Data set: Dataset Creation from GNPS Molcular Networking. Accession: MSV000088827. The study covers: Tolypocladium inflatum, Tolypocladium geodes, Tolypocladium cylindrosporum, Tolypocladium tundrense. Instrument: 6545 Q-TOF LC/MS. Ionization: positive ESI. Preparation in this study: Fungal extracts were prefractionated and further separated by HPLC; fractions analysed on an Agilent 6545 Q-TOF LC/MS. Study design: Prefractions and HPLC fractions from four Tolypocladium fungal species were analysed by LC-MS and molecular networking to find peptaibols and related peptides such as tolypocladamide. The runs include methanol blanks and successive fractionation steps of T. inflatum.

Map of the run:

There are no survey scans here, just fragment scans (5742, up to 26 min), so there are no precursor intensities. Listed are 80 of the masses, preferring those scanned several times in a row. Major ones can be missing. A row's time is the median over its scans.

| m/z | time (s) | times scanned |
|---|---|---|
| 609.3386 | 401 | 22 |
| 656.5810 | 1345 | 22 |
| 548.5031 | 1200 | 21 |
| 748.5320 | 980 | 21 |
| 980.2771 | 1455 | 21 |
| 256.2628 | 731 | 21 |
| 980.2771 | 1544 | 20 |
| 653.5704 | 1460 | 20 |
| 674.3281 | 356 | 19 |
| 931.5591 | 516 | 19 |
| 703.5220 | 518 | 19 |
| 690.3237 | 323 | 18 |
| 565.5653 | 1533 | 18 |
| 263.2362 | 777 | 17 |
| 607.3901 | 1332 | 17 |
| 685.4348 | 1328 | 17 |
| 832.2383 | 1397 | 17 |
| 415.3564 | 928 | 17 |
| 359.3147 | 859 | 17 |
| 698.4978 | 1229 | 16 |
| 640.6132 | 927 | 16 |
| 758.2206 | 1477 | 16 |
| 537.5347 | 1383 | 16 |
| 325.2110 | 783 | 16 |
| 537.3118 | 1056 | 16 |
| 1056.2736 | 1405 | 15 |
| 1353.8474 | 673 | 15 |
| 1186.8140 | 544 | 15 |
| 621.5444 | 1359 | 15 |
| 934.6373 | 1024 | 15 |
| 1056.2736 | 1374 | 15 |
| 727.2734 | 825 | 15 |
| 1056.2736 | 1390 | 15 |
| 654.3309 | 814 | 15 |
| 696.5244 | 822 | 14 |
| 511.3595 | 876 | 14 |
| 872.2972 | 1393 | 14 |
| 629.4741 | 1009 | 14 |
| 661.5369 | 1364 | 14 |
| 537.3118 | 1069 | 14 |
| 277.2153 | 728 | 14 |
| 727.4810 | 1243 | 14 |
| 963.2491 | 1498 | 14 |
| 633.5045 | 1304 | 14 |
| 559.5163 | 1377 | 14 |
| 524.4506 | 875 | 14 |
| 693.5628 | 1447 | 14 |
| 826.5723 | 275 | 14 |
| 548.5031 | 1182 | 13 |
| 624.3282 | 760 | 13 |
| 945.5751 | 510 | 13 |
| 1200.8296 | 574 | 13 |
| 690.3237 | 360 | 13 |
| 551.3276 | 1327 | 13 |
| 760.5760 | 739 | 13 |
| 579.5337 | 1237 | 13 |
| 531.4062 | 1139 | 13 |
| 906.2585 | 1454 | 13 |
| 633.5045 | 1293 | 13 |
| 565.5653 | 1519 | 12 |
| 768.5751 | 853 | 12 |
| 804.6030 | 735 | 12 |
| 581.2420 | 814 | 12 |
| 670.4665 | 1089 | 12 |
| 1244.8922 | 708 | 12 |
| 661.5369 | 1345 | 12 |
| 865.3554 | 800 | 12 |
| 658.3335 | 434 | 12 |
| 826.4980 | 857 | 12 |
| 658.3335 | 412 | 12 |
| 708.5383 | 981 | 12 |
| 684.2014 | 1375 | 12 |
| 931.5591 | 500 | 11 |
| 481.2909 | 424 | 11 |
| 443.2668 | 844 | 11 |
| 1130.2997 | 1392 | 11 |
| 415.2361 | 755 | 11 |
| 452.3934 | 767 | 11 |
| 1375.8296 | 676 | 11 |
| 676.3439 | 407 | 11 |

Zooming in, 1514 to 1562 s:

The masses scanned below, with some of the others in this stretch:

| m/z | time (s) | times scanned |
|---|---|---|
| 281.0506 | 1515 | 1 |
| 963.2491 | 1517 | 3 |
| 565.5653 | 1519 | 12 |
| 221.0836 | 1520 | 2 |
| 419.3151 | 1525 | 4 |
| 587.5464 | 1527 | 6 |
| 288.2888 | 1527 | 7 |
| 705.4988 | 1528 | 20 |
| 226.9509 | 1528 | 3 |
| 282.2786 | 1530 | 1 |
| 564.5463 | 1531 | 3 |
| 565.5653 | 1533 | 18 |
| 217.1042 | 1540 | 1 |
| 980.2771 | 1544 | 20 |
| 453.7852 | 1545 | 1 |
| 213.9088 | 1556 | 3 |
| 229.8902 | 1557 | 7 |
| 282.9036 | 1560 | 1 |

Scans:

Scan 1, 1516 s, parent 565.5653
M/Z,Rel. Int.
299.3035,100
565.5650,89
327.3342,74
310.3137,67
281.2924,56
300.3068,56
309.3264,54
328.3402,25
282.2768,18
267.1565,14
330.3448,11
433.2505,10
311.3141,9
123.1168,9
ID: Ion formula C36H73N2O2+; adduct and structure open. A better scan would help confirm this.

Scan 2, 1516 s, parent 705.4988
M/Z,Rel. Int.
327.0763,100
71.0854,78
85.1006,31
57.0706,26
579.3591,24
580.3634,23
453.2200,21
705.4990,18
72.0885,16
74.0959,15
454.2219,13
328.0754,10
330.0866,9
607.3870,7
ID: Tentative composition C45H70O4P+.
Peaks:
  m/z 57.0706 C4H9+
  m/z 71.0854 C5H11+
  m/z 85.1006 C6H13+
  m/z 327.0763 C18H16O4P+
  m/z 453.2200 C27H34O4P+
  m/z 579.3591 C36H52O4P+
  m/z 580.3634 C36H53O4P+•
  m/z 607.3870 C38H56O4P+ (C7H14 lost)
  m/z 705.4990 precursor
Structure candidates for C45H69O4P [M+H]+, most likely first:
  tris(4-nonylphenyl) phosphate, CCCCCCCCCc1ccc(OP(=O)(Oc2ccc(CCCCCCCCC)cc2)Oc2ccc(CCCCCCCCC)cc2)cc1 (0.09)
  tris(2-nonylphenyl) phosphate, CCCCCCCCCc1ccccc1OP(=O)(Oc1ccccc1CCCCCCCCC)Oc1ccccc1CCCCCCCCC (0.08)
  tris[2-(7-methyloctyl)phenyl] phosphate, CC(C)CCCCCCc1ccccc1OP(=O)(Oc1ccccc1CCCCCCC(C)C)Oc1ccccc1CCCCCCC(C)C (0.04)
  something else (0.79)

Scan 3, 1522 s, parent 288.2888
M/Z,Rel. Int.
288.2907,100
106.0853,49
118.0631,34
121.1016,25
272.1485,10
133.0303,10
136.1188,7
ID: Ion formula C17H38NO2+; adduct and structure open.
Peaks:
  m/z 106.0853 C4H12NO2+
  m/z 121.1016 C9H13+
  m/z 288.2907 precursor

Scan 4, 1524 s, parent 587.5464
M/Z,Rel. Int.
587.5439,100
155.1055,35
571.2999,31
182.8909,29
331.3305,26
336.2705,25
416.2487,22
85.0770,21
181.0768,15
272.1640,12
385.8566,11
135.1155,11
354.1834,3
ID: Tentative composition C36H72N2NaO2+. This ion alone may not settle the call.

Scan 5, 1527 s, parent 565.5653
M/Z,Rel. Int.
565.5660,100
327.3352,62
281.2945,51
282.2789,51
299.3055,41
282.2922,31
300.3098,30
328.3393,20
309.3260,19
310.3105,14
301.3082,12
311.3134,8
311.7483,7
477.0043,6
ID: Ion C36H73N2O2+, likely [M+H]+ of C36H72N2O2; structure open.
Peaks:
  m/z 281.2945 C18H37N2+
  m/z 282.2789 C18H36NO+
  m/z 299.3055 C18H39N2O+
  m/z 309.3260 C20H41N2+
  m/z 310.3105 C20H40NO+
  m/z 327.3352 C20H43N2O+
  m/z 565.5660 precursor
Structure candidates for C36H72N2O2 [M+H]+, most likely first:
  N-[2-(hexadecanoylamino)ethyl]octadecanamide, CCCCCCCCCCCCCCCCCC(=O)NCCNC(=O)CCCCCCCCCCCCCCC (0.50)
  something else (0.50)

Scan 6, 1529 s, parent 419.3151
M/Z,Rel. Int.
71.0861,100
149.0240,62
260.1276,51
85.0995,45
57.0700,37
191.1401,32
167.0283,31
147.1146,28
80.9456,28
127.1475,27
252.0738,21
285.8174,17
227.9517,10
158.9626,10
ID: Ion C26H43O4+, likely [M+H]+ of C26H42O4; structure open.

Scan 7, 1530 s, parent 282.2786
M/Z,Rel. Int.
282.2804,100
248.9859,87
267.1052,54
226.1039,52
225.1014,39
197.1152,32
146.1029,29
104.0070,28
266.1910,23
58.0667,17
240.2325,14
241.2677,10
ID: Tentative composition C18H36NO+. May be an in-source fragment. Some main peaks are unassigned, so the spectrum may be mixed.

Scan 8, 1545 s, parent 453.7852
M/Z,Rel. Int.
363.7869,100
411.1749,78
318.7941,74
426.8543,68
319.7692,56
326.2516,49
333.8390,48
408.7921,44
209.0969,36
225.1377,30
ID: Reads as inorganic or metal-containing ion.

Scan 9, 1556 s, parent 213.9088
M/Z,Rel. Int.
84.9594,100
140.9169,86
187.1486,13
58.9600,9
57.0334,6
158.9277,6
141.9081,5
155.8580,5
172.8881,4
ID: Reads as inorganic or metal-containing ion.

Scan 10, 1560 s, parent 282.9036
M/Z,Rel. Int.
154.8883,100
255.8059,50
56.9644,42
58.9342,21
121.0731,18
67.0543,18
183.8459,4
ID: Reads as inorganic or metal-containing ion.

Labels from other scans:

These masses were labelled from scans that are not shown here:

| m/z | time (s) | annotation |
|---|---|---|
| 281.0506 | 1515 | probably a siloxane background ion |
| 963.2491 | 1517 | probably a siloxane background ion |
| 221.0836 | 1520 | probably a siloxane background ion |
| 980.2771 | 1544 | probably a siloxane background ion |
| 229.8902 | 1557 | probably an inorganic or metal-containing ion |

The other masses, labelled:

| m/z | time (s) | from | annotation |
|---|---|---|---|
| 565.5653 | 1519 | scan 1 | probably C36H73N2O2+ |
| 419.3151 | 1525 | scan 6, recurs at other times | probably C26H42O4 [M+H]+ (perhaps background, or a peak's tail) |
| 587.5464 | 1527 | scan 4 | tentatively C36H72N2NaO2+ |
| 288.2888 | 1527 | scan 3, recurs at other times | C17H38NO2+ (perhaps background, or a peak's tail) |
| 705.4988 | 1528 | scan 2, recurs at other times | tentatively C45H70O4P+ (perhaps background, or a peak's tail) |
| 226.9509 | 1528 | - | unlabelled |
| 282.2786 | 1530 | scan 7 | tentatively C18H36NO+ (the spectrum may be mixed) |
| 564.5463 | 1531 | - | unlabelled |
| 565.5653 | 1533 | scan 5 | probably C36H72N2O2 [M+H]+ |
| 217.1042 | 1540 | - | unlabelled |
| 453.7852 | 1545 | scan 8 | probably an inorganic or metal-containing ion |
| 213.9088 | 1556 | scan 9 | probably an inorganic or metal-containing ion |
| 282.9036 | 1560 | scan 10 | probably an inorganic or metal-containing ion |